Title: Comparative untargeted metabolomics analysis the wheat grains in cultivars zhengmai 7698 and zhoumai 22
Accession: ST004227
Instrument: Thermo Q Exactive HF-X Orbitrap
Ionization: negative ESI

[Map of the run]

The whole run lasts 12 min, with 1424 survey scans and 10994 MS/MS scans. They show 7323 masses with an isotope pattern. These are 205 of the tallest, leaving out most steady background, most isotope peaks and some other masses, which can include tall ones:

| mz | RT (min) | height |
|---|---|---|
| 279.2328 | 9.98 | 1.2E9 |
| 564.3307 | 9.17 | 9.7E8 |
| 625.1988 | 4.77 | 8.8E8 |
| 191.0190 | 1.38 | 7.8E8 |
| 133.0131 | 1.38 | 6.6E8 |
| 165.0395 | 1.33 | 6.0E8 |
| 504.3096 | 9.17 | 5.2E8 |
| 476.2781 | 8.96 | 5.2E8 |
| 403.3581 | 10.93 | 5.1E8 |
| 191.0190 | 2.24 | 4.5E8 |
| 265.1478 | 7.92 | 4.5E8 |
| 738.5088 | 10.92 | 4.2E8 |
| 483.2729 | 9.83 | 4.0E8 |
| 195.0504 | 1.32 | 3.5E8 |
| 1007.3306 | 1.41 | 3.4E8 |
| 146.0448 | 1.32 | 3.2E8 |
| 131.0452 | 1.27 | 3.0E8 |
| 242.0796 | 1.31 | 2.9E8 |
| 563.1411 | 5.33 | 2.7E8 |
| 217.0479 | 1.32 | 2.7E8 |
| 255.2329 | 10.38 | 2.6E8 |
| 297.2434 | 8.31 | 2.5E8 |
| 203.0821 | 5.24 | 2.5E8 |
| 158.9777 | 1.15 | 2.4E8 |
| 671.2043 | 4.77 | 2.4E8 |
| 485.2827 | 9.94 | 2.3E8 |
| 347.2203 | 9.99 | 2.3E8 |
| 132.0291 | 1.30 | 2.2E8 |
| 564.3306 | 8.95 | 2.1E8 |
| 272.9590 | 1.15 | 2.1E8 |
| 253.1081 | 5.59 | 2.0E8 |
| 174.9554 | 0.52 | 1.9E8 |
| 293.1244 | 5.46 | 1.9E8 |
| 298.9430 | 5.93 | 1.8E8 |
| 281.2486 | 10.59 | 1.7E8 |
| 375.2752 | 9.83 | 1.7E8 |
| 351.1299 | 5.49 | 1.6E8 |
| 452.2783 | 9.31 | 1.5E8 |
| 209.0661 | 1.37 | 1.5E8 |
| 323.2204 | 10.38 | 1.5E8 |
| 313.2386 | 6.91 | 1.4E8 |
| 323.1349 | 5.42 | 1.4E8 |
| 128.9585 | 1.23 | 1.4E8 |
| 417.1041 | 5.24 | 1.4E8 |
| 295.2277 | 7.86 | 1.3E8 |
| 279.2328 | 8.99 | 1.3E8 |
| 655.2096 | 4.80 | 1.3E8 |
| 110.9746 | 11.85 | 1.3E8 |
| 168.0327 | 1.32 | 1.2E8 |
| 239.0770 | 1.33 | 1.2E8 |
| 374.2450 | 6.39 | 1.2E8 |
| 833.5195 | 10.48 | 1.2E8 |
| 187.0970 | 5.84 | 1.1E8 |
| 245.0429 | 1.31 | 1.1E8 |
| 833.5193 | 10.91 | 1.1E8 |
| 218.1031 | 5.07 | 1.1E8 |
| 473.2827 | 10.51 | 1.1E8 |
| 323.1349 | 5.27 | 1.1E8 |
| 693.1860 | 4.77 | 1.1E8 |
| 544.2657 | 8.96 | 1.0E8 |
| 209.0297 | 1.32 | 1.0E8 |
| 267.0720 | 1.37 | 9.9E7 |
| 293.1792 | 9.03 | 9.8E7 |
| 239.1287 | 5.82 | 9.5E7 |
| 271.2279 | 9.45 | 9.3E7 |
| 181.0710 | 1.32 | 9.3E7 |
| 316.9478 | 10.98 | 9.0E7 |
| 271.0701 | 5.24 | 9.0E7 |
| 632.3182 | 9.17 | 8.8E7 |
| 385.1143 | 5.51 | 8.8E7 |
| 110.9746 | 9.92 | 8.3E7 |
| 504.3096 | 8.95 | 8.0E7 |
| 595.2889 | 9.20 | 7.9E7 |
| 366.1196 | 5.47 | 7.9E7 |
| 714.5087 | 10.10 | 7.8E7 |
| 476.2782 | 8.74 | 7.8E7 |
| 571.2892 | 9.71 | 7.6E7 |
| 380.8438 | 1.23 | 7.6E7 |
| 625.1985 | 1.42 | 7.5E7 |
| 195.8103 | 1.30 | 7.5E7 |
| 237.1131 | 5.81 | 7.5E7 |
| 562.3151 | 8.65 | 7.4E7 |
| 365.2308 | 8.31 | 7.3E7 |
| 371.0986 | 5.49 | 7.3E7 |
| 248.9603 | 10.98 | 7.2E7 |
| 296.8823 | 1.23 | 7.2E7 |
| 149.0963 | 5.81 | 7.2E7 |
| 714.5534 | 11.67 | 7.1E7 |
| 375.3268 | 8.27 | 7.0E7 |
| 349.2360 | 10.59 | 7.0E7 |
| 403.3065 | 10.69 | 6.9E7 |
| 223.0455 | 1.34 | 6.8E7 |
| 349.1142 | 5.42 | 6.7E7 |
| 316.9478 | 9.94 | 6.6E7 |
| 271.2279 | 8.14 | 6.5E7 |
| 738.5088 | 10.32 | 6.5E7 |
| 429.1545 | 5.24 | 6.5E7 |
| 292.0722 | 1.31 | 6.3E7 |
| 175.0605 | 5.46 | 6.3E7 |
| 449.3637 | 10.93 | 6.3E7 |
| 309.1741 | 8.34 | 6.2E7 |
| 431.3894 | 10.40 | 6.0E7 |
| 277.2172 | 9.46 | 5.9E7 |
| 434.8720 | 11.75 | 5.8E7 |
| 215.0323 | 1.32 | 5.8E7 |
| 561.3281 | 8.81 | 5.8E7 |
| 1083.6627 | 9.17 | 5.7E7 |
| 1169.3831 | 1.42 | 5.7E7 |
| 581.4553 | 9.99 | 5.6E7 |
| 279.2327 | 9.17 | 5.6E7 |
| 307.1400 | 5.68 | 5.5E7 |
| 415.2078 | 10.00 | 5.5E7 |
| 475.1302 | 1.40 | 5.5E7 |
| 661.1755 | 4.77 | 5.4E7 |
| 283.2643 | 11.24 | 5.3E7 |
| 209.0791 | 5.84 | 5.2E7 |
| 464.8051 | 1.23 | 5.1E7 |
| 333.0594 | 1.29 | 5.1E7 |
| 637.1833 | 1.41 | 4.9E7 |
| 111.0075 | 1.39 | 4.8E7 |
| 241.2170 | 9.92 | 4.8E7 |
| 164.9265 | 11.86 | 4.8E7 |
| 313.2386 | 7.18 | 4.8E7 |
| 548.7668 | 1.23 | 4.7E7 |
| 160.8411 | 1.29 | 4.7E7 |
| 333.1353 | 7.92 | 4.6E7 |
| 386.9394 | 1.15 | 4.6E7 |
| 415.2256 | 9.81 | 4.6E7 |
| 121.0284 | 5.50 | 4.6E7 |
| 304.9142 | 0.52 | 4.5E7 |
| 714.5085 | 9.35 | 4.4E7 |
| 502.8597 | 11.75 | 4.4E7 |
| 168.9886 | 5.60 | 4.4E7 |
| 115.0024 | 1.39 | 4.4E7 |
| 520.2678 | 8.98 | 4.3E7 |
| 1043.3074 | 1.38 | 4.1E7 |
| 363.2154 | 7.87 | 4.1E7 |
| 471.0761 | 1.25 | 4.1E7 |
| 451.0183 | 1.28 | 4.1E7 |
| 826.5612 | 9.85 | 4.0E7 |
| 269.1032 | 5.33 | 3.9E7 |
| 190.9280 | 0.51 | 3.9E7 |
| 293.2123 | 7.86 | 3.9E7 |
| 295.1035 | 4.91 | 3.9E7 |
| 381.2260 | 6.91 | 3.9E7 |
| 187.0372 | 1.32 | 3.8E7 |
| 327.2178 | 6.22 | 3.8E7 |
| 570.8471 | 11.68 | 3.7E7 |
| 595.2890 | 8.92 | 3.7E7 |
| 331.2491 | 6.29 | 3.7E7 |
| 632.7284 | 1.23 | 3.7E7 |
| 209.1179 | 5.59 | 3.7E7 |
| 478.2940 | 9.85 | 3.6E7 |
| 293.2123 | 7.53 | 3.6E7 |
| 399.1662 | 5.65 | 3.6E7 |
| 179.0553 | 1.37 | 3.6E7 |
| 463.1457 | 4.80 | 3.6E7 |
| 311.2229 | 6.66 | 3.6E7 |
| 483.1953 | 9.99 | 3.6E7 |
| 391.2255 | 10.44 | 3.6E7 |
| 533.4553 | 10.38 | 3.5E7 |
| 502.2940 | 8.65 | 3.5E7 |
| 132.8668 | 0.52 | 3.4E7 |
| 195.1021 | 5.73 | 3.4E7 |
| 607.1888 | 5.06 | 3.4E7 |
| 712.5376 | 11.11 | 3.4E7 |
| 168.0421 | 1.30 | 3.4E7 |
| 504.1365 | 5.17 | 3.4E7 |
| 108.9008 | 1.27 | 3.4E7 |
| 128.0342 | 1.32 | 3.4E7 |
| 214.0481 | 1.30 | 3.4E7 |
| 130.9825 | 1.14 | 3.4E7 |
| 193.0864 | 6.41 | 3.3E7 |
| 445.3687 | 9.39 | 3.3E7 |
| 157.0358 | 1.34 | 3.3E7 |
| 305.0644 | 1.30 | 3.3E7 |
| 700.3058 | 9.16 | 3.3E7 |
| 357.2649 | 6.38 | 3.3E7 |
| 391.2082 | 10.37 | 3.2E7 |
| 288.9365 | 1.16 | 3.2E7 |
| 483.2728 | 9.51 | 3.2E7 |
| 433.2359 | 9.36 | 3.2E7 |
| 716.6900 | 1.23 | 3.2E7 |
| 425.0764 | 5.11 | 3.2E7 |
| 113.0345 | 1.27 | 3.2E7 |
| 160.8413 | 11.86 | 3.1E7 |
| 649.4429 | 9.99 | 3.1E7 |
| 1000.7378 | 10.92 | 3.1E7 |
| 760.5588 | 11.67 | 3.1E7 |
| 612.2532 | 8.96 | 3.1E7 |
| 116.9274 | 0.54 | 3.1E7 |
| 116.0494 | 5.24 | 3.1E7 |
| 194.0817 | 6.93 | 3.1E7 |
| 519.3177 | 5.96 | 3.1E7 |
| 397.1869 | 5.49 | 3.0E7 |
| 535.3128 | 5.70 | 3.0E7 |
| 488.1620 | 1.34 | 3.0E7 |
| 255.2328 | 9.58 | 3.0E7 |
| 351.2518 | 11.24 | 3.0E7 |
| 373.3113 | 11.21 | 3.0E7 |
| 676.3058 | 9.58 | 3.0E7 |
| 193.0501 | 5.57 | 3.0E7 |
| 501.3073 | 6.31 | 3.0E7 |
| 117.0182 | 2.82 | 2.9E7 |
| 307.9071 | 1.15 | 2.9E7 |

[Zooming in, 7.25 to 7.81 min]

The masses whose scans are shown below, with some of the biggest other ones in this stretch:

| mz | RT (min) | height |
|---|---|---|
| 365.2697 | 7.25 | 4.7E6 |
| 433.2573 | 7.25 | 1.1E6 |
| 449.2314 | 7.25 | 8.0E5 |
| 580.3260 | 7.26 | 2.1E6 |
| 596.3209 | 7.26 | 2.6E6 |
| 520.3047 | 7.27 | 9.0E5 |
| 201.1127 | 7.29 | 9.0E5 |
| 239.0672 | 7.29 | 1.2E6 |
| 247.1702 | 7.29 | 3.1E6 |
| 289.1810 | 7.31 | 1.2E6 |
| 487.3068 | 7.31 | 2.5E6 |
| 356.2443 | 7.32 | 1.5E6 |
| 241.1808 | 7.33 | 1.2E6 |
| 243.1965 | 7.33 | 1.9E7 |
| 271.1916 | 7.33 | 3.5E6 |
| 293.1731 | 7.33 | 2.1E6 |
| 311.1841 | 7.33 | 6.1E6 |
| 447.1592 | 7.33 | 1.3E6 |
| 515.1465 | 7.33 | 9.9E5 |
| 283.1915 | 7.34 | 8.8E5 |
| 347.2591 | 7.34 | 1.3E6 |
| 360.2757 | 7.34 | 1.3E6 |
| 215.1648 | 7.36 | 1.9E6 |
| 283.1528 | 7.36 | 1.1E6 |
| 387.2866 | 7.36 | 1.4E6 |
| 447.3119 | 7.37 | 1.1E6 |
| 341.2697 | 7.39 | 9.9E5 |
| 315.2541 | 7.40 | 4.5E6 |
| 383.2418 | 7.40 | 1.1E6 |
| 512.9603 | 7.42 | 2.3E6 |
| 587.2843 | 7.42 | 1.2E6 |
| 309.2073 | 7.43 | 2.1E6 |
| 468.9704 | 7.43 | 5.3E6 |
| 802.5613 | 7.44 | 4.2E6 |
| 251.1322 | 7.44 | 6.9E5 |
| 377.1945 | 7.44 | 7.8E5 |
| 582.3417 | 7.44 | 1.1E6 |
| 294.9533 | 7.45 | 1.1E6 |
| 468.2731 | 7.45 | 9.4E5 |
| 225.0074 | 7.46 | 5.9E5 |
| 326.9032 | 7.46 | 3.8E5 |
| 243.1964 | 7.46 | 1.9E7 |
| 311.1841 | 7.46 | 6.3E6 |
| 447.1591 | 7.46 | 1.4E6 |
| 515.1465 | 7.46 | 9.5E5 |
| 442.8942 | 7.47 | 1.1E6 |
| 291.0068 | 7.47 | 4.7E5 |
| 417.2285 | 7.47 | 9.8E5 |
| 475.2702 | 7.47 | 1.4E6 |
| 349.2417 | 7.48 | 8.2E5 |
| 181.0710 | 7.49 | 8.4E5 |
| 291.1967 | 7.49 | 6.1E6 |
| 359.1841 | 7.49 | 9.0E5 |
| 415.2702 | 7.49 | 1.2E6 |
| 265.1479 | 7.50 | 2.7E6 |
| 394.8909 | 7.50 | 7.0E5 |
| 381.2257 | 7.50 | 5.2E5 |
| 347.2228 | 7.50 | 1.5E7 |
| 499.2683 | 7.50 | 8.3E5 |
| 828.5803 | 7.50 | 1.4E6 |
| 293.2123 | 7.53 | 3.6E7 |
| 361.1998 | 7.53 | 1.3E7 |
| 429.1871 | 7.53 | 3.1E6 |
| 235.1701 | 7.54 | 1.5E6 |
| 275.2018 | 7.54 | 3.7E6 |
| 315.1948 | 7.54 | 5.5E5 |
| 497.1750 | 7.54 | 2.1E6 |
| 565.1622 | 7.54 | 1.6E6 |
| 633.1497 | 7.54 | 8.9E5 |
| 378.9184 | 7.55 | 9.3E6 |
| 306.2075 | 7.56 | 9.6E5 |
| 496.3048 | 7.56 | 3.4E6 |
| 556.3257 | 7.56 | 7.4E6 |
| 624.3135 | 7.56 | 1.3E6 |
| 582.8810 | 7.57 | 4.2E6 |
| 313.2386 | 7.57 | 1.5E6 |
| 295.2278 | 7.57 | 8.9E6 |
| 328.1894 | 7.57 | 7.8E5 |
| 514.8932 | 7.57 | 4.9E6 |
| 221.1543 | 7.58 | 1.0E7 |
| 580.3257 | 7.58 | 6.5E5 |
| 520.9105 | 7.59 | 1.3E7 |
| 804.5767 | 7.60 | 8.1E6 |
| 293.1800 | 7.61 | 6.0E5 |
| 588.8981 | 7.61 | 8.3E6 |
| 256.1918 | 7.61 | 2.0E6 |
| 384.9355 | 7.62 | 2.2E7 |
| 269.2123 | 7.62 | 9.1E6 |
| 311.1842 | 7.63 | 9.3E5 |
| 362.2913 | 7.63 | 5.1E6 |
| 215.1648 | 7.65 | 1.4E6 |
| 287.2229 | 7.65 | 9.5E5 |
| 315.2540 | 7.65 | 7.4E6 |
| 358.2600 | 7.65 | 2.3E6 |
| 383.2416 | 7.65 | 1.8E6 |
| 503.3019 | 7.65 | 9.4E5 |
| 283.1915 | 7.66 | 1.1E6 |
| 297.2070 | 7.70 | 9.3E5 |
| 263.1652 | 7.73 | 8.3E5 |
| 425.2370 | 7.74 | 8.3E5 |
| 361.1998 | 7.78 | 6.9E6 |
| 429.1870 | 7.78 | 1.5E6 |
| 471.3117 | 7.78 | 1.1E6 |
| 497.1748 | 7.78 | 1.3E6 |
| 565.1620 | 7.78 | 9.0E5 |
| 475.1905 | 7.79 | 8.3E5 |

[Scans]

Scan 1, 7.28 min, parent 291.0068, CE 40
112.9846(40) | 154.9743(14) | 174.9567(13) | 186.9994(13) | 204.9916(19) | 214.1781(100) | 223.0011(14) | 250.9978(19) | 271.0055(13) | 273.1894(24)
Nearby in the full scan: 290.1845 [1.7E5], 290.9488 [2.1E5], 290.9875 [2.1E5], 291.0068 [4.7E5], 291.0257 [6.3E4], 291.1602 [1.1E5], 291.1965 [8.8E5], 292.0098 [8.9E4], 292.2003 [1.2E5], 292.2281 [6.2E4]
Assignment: Unknown. The spectrum may be mixed.

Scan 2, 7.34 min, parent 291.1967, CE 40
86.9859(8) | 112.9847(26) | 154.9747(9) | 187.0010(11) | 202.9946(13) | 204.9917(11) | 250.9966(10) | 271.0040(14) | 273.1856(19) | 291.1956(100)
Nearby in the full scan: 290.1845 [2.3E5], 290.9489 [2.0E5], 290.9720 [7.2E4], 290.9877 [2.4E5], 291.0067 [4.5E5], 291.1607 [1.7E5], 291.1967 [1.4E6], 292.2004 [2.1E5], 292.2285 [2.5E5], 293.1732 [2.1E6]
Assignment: Ion C18H27O3-, likely [M-H]- of C18H28O3; structure open.

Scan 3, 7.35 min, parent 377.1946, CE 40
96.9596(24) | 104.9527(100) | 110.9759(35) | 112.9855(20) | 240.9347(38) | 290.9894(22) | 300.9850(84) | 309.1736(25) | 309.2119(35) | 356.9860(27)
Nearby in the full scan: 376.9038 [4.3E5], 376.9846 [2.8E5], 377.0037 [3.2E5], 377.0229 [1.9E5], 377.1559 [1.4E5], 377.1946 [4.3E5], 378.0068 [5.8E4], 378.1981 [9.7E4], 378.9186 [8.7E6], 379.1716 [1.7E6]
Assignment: The ion is C19H30NaO6-. This ion alone may not settle the call. Much of the strong signal is not assigned to this ion. The spectrum may be mixed.

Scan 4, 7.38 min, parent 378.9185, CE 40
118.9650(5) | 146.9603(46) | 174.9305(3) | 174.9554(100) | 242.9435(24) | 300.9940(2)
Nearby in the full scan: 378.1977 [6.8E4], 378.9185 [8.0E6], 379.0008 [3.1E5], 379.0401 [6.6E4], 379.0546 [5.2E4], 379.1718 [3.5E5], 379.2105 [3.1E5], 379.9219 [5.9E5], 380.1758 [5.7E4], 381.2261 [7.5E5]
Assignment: Reads as inorganic or metal-containing ion.

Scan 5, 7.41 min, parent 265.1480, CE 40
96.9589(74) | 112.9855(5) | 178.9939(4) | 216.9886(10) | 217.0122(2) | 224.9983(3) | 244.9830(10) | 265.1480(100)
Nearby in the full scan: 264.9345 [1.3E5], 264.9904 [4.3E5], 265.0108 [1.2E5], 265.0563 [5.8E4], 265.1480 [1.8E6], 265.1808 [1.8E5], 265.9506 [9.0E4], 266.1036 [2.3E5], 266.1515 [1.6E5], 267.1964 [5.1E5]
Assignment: Ranked ion formulas (unconfirmed): C12H25O4S- 0.41.

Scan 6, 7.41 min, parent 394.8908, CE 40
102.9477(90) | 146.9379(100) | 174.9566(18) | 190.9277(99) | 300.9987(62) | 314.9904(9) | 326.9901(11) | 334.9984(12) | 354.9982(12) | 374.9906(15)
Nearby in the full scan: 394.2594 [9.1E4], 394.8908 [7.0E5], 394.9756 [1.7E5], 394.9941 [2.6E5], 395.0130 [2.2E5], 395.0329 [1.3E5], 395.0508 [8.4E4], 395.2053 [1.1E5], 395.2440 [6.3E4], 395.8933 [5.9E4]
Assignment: Reads as inorganic or metal-containing ion. The spectrum may be mixed.

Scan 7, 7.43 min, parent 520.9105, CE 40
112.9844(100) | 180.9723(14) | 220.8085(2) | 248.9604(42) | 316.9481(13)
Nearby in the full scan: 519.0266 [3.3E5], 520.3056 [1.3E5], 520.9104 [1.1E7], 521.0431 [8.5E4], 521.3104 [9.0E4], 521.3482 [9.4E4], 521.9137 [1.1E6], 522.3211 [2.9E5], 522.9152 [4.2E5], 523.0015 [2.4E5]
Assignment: Reads as inorganic or metal-containing ion.

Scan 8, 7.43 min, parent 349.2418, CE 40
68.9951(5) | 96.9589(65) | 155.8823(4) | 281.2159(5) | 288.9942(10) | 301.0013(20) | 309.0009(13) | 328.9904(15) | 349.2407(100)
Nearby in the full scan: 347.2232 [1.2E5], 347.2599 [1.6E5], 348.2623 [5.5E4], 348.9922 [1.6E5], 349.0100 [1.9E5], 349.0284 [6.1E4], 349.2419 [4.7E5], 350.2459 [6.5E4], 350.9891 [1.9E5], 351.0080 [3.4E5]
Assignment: Tentatively Sulfuric acid, monooctadecyl ester, CCCCCCCCCCCCCCCCCCOS(=O)(=O)O or a related isomer (C18H38O4S, [M-H]-).
Fragment ions: 96.9589 HO4S-; 349.2407 C18H37O4S- precursor

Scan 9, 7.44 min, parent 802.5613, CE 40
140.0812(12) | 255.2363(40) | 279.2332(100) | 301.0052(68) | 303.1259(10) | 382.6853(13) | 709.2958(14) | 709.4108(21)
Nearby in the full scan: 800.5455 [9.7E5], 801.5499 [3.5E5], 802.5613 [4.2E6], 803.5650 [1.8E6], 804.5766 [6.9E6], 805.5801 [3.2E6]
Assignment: The ion is C43H81NO10P-.

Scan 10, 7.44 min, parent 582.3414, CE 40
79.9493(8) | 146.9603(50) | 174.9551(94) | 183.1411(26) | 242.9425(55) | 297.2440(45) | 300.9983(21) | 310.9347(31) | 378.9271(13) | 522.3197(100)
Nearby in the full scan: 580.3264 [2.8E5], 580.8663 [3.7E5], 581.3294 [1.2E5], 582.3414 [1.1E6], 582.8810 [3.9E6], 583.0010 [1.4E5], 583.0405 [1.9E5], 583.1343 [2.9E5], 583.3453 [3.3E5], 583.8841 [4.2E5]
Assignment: Tentative composition C27H53NO10P-. The call may need more than this one scan. The spectrum may be mixed.

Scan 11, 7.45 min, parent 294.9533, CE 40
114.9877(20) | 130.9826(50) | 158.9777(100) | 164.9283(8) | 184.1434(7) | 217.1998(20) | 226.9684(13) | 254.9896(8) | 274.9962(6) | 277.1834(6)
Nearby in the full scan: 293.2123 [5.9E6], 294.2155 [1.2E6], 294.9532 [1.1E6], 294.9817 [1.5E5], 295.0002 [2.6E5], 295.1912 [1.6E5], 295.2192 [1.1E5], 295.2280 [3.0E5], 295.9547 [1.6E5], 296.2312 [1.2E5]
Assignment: Reads as inorganic or metal-containing ion. The spectrum may be mixed.

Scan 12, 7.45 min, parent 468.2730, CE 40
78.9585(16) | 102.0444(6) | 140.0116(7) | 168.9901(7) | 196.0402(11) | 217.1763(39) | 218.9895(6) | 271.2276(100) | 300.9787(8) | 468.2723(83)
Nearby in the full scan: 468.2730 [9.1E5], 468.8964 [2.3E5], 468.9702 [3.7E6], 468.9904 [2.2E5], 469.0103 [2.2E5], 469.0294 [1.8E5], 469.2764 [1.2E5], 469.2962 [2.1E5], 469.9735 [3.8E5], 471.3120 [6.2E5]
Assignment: A weak lead: LPE 16:0;O, C21H44NO8P, [M-H]-. The spectrum may be mixed.
Fragment ions: 78.9585 O3P-; 140.0116 C2H7NO4P-; 168.9901 C3H6O6P-; 271.2276 C19H29N-•; 468.2723 C21H43NO8P- precursor

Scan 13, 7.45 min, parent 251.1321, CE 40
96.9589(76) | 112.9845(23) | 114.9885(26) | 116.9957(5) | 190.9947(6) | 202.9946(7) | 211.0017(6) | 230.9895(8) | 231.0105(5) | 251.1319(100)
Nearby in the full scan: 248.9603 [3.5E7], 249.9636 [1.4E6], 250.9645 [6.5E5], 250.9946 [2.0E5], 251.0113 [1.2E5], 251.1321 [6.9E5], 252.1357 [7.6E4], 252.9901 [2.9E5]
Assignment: Ion C11H23O4S-, likely [M-H]- of C11H24O4S; structure open. The spectrum may be mixed.
Fragment ions: 96.9589 HO4S- loss of C11H22; 251.1319 C11H23O4S- precursor
Structure candidates for C11H24O4S [M-H]-, most likely first: 0.14 undecyl hydrogen sulfate, CCCCCCCCCCCOS(=O)(=O)O; 0.03 2-methyldecyl hydrogen sulfate, CCCCCCCCC(C)COS(=O)(=O)O; 0.83 none of these

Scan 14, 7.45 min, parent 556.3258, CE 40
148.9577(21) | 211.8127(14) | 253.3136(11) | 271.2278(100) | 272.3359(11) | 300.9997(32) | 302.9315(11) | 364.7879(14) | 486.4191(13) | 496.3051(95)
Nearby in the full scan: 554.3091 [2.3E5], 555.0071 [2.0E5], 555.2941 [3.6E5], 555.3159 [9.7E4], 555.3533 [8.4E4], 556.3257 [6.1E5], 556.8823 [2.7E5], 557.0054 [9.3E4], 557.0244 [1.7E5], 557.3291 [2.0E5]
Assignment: The ion is C25H51NO10P-. A better scan would help confirm this.

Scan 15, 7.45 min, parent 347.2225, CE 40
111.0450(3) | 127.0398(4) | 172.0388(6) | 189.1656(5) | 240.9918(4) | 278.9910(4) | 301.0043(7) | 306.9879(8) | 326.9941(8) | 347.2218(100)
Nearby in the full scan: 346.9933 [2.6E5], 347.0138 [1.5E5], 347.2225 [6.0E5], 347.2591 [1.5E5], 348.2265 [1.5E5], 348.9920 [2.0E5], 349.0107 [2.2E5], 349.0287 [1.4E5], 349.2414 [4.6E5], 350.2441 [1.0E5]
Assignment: Tentative composition C21H31O4-.

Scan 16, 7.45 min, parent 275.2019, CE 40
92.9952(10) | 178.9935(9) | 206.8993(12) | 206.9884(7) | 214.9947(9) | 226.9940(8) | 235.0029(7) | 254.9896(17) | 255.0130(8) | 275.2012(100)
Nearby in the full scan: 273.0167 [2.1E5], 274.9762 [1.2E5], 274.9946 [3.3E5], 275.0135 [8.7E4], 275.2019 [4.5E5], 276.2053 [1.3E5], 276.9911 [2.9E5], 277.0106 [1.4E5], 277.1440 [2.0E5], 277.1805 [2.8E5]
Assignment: The ion is C18H27O2-. This ion alone may not settle the call. The spectrum may be mixed.

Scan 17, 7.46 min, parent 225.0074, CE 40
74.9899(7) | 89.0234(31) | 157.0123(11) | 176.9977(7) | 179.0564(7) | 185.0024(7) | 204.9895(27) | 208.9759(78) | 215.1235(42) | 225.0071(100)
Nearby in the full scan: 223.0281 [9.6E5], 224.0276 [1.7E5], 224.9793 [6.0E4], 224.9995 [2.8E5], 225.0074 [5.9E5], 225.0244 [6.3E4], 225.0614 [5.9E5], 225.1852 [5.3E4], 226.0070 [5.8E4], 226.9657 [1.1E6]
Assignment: No annotation. The spectrum may be mixed.

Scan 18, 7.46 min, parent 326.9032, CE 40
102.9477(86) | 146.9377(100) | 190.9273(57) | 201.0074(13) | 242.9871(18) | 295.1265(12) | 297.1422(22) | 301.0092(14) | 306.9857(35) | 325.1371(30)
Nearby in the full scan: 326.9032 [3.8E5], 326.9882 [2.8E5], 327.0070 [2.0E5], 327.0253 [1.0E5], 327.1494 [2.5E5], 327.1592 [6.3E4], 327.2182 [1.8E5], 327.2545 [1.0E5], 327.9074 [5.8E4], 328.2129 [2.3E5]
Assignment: Reads as inorganic or metal-containing ion. The spectrum may be mixed.

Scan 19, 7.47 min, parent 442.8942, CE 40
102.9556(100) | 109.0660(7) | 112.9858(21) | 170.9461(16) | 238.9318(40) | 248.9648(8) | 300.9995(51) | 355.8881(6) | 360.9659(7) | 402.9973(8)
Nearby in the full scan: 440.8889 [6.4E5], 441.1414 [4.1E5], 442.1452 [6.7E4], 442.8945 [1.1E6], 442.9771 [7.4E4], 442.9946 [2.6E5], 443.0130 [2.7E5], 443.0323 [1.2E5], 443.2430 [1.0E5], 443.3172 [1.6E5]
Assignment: Reads as inorganic or metal-containing ion.

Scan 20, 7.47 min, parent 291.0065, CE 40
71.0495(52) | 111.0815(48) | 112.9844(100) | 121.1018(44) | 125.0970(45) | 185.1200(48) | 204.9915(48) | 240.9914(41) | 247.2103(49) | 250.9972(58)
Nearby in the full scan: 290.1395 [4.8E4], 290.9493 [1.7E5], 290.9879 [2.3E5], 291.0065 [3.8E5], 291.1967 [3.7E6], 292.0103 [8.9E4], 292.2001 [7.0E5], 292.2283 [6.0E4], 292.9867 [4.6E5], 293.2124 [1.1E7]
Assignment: No annotation. The spectrum may be mixed.

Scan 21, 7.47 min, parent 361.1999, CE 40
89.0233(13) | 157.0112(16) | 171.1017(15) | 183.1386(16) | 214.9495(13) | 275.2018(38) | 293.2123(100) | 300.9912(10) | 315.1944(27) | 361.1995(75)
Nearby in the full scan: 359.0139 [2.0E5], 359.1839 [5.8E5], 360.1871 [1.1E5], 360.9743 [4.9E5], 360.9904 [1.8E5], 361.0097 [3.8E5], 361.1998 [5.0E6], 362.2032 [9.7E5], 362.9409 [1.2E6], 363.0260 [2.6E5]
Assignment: Unassigned.

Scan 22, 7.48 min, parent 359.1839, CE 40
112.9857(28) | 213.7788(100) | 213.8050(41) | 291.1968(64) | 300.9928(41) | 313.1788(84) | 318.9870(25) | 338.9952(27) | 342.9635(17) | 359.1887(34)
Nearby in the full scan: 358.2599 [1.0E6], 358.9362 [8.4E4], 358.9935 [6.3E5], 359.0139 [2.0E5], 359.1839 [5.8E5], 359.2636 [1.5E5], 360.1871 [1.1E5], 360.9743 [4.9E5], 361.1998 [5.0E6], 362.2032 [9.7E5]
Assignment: Elutes with scan 2, and the two masses fit one molecule, C18H28O3, as [M-H]- there and [M-H+HCOONa]- here. That would make the ion C19H28NaO5-.

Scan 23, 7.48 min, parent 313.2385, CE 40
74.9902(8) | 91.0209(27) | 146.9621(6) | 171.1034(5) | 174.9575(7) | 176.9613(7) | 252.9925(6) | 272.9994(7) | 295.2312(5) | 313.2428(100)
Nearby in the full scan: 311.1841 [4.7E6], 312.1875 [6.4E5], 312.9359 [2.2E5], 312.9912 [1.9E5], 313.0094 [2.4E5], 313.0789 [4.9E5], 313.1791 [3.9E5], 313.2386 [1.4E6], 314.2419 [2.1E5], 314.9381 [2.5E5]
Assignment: Unassigned. The spectrum may be mixed.

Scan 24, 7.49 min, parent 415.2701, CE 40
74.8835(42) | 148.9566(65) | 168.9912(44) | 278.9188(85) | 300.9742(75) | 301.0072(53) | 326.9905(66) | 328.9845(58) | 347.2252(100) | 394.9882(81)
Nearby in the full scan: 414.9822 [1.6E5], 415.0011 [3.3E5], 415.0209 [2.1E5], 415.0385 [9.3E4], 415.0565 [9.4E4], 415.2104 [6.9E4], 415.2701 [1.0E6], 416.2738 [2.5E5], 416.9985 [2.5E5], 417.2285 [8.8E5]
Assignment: Tentative composition C22H39O7-. A better scan would help confirm this. Much of the strong signal is not assigned to this ion.

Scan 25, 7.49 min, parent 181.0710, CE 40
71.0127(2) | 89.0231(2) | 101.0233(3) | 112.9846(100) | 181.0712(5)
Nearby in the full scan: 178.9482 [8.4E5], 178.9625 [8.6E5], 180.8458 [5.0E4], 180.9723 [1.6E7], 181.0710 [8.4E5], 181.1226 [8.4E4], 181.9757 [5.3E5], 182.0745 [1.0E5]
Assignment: Tentative composition C6H13O6-. Much of the strong signal is not assigned to this ion. The spectrum may be mixed.

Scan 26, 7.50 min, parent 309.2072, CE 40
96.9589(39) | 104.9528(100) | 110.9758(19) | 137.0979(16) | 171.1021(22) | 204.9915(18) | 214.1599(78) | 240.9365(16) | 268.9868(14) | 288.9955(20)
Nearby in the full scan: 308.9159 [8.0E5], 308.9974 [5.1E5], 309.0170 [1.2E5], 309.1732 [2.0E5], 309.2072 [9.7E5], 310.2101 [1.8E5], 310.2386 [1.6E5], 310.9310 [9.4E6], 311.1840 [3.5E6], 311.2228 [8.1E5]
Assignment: No confident match or formula. The spectrum may be mixed.

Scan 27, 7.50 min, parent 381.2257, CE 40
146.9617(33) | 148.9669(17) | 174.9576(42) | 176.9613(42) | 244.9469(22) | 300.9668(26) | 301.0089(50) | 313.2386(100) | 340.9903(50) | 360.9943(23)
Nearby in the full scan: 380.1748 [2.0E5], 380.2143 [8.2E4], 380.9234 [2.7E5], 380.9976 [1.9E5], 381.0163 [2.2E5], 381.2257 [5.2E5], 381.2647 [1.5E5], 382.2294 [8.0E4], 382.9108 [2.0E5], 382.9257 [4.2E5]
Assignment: Tentative composition C19H34NaO6-. This ion alone may not settle the call. Much of the strong signal is not assigned to this ion. The spectrum may be mixed.

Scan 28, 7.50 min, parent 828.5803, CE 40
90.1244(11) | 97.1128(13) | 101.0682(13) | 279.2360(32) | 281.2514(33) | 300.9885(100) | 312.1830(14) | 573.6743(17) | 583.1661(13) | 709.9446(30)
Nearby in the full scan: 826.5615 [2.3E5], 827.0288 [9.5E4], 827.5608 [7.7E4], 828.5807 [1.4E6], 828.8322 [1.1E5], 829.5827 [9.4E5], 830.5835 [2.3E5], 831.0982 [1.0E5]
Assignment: Tentative composition C45H83NO10P-. A better scan would help confirm this.

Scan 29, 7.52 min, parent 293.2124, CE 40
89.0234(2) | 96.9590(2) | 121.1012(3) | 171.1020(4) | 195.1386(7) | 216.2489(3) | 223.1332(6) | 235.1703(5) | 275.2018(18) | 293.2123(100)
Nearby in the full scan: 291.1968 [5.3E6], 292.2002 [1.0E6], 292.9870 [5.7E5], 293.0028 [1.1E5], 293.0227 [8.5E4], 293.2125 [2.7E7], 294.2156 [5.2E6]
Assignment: Unknown.

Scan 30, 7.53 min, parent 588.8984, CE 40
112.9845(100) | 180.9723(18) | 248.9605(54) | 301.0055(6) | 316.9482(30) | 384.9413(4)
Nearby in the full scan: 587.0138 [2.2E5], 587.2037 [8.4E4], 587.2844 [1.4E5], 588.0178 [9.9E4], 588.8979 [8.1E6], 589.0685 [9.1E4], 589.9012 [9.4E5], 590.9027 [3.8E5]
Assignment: Reads as inorganic or metal-containing ion.

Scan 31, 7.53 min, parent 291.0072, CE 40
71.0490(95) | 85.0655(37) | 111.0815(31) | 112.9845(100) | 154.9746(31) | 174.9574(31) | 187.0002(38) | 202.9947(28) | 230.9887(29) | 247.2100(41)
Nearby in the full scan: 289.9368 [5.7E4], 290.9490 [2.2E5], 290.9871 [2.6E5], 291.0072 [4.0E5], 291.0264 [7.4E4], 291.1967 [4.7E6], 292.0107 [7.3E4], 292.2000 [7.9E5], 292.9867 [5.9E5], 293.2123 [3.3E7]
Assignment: Unassigned. The spectrum may be mixed.

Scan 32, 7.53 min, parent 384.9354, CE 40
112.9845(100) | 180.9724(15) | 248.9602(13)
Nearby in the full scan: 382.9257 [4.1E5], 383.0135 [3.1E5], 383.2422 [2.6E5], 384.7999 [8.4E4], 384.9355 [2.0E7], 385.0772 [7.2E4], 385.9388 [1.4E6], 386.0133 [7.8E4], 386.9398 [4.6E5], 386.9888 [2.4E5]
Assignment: Likely salt cluster ion: C6O6F9Na2-.

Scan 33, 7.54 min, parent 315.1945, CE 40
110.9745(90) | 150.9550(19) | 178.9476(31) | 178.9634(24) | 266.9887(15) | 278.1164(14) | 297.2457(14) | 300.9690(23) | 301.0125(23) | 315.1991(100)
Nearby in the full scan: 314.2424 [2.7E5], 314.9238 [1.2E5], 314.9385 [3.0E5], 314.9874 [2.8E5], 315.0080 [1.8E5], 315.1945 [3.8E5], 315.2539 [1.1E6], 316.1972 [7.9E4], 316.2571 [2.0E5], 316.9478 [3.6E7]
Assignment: The ion is C18H28NaO3-. This ion alone may not settle the call. The spectrum may be mixed.

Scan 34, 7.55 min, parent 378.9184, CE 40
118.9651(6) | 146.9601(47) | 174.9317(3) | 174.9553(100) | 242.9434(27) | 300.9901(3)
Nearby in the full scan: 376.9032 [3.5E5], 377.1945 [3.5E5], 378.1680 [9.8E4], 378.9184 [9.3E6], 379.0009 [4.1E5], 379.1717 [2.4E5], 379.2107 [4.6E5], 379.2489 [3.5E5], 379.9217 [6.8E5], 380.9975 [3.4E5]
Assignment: Reads as inorganic or metal-containing ion.

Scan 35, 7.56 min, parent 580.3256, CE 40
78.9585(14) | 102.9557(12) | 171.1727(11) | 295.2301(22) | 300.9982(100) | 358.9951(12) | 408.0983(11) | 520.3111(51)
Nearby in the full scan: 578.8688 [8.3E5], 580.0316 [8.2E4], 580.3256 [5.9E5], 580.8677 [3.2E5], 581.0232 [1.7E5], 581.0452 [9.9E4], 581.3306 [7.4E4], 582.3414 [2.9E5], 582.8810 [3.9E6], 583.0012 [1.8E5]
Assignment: Tentative composition C27H51NO10P-. The spectrum may be mixed.

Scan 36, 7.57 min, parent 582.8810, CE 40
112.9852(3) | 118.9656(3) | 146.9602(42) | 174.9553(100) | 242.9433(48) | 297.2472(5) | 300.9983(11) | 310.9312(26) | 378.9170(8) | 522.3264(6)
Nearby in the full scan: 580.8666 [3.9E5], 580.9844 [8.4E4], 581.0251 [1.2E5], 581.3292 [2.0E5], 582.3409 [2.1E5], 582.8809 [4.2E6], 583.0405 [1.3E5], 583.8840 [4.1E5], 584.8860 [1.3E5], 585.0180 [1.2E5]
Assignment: Reads as inorganic or metal-containing ion.

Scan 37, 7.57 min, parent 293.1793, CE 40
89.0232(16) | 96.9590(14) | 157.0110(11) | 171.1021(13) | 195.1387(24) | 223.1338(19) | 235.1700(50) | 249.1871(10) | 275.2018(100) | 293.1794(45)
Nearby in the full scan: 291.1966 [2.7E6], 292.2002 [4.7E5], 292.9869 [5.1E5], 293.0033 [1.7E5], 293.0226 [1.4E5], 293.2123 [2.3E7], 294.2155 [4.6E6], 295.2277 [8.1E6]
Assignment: Tentative composition C14H29O4S-. The call may need more than this one scan. The spectrum may be mixed.

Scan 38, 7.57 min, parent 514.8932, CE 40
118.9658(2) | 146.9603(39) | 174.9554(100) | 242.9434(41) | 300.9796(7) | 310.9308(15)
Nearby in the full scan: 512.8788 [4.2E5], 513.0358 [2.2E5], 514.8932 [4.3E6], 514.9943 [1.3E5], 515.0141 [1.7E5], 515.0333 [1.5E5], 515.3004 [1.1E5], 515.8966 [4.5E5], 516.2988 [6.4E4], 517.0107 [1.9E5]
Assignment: Reads as inorganic or metal-containing ion. A better scan would help confirm this.

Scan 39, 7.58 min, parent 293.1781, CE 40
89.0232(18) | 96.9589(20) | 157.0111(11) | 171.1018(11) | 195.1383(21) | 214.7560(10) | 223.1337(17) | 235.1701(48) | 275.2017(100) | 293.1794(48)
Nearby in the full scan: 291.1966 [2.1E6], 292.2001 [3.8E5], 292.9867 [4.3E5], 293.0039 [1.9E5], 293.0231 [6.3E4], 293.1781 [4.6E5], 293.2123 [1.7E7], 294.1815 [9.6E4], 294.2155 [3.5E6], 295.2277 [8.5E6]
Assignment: No confident match or formula. The spectrum may be mixed.

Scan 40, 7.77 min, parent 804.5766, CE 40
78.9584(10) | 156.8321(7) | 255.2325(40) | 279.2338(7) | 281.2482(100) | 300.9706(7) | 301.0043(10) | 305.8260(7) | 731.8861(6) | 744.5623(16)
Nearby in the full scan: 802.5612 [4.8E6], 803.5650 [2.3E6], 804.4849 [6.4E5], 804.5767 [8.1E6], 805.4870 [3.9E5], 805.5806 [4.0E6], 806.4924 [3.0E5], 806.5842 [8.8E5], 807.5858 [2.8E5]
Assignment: The ion is C43H83NO10P-.

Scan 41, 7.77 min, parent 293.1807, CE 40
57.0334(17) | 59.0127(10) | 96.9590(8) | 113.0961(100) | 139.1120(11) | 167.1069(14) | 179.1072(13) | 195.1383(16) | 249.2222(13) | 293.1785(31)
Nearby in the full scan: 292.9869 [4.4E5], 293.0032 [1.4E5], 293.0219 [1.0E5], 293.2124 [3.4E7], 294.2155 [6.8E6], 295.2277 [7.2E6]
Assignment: Not annotated. The spectrum may be mixed.

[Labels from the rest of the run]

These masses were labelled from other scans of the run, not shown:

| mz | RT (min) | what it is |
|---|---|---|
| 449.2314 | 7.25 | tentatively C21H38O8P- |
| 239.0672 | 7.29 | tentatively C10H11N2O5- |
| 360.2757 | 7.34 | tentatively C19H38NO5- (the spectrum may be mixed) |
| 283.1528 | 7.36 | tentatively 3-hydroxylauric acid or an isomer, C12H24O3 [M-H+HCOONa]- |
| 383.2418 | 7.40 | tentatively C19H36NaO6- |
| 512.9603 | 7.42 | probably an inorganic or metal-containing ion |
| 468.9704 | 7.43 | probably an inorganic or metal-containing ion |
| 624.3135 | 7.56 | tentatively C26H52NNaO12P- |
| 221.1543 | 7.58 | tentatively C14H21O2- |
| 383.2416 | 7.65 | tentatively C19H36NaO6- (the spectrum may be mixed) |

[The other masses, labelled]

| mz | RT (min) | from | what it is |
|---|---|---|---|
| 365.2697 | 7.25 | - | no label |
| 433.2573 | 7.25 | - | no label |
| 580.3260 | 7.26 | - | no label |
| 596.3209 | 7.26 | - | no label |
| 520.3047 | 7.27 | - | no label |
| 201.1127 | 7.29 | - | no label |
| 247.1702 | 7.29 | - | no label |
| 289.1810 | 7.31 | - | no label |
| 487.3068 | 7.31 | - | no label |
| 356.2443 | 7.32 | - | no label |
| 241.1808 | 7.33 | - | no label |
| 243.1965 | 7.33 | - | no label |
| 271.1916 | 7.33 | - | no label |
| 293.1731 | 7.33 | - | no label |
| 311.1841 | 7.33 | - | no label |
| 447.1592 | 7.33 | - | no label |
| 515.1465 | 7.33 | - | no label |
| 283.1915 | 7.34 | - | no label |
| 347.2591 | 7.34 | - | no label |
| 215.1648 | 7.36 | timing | probably [M-H]- of the molecule that gives 283.1528 (tentatively 3-hydroxylauric acid or an isomer) |
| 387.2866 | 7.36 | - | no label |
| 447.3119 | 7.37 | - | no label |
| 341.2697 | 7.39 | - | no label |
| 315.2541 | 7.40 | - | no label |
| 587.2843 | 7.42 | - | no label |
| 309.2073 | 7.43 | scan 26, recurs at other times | no label (perhaps background, or a peak's tail) |
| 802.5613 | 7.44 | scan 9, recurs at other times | probably C43H81NO10P- (perhaps background, or a peak's tail) |
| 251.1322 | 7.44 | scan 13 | probably C11H24O4S [M-H]- (the spectrum may be mixed) |
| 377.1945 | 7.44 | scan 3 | probably C19H30NaO6- (the spectrum may be mixed) |
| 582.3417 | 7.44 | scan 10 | tentatively C27H53NO10P- (the spectrum may be mixed) |
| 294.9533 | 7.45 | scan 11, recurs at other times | probably an inorganic or metal-containing ion (perhaps background, or a peak's tail) |
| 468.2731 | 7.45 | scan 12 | tentatively LPE 16:0;O, C21H44NO8P [M-H]- (the spectrum may be mixed) |
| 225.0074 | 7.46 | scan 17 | no label |
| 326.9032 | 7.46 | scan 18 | probably an inorganic or metal-containing ion |
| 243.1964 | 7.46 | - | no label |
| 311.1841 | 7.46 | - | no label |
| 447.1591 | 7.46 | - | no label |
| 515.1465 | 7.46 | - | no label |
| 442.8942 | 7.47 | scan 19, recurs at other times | probably an inorganic or metal-containing ion (perhaps background, or a peak's tail) |
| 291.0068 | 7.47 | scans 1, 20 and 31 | no label |
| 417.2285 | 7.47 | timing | probably [M-H+HCOONa]- of the molecule that gives 349.2417 (tentatively Sulfuric acid, monooctadecyl ester or an isomer), usually a lab contaminant |
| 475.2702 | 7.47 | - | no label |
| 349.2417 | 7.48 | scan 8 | tentatively Sulfuric acid, monooctadecyl ester or an isomer, C18H38O4S [M-H]-, usually a lab contaminant |
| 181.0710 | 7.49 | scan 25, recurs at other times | tentatively C6H13O6- (the spectrum may be mixed) (perhaps background, or a peak's tail) |
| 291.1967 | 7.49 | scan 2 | probably C18H28O3 [M-H]- |
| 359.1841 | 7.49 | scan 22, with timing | probably [M-H+HCOONa]- of the molecule that gives 291.1967 (C18H28O3) |
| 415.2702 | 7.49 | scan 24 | tentatively C22H39O7- (the spectrum may be mixed) |
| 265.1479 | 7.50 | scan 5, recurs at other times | no label (perhaps background, or a peak's tail) |
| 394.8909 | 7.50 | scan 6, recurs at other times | probably an inorganic or metal-containing ion (perhaps background, or a peak's tail) |
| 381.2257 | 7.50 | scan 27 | tentatively C19H34NaO6- (the spectrum may be mixed) |
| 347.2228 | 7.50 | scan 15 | tentatively C21H31O4- |
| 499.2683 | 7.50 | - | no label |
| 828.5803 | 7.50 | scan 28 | tentatively C45H83NO10P- |
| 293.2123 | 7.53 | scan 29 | no label |
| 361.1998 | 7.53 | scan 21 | no label |
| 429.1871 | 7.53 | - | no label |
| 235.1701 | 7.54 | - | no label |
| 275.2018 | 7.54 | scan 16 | probably C18H27O2- (the spectrum may be mixed) |
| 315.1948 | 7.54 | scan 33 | probably C18H28NaO3- (the spectrum may be mixed) |
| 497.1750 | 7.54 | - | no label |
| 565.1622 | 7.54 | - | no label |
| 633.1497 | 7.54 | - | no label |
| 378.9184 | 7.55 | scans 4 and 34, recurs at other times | probably an inorganic or metal-containing ion (perhaps background, or a peak's tail) |
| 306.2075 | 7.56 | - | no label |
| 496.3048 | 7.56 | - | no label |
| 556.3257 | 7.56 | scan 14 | probably C25H51NO10P- |
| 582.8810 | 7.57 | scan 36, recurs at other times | probably an inorganic or metal-containing ion (perhaps background, or a peak's tail) |
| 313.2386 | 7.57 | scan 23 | no label |
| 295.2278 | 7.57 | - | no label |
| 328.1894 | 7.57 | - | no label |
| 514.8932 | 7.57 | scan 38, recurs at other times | probably an inorganic or metal-containing ion (perhaps background, or a peak's tail) |
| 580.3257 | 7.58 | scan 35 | tentatively C27H51NO10P- (the spectrum may be mixed) |
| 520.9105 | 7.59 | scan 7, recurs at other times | probably an inorganic or metal-containing ion (perhaps background, or a peak's tail) |
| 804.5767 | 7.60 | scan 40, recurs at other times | probably C43H83NO10P- (perhaps background, or a peak's tail) |
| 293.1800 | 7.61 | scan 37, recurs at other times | tentatively C14H29O4S- (the spectrum may be mixed) (perhaps background, or a peak's tail) |
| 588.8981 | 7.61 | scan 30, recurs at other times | probably an inorganic or metal-containing ion (perhaps background, or a peak's tail) |
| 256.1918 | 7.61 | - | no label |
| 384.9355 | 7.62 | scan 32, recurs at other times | probably a salt cluster ion (perhaps background, or a peak's tail) |
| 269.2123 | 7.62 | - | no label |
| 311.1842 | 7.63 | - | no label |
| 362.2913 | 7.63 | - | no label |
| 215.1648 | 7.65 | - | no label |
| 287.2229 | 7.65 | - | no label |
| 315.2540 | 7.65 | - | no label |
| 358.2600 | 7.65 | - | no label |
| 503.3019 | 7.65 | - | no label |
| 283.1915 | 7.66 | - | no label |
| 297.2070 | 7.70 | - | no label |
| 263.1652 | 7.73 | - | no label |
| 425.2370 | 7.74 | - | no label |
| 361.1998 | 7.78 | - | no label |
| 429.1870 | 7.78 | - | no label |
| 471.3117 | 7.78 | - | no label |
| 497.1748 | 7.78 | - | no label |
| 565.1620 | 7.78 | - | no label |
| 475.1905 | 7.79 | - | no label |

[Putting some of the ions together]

- At 7.36 min, 2 masses probably come from one molecule, tentatively 3-hydroxylauric acid or an isomer (C12H24O3): 283.1528 [M-H+HCOONa]- and 215.1648 [M-H]-.
- At 7.48 min, 2 masses probably come from one molecule, tentatively Sulfuric acid, monooctadecyl ester or an isomer (C18H38O4S), usually a lab contaminant: 349.2417 [M-H]- and 417.2285 [M-H+HCOONa]-.
- At 7.49 min, 2 masses probably come from one molecule, C18H28O3: 291.1967 [M-H]- and 359.1841 [M-H+HCOONa]-.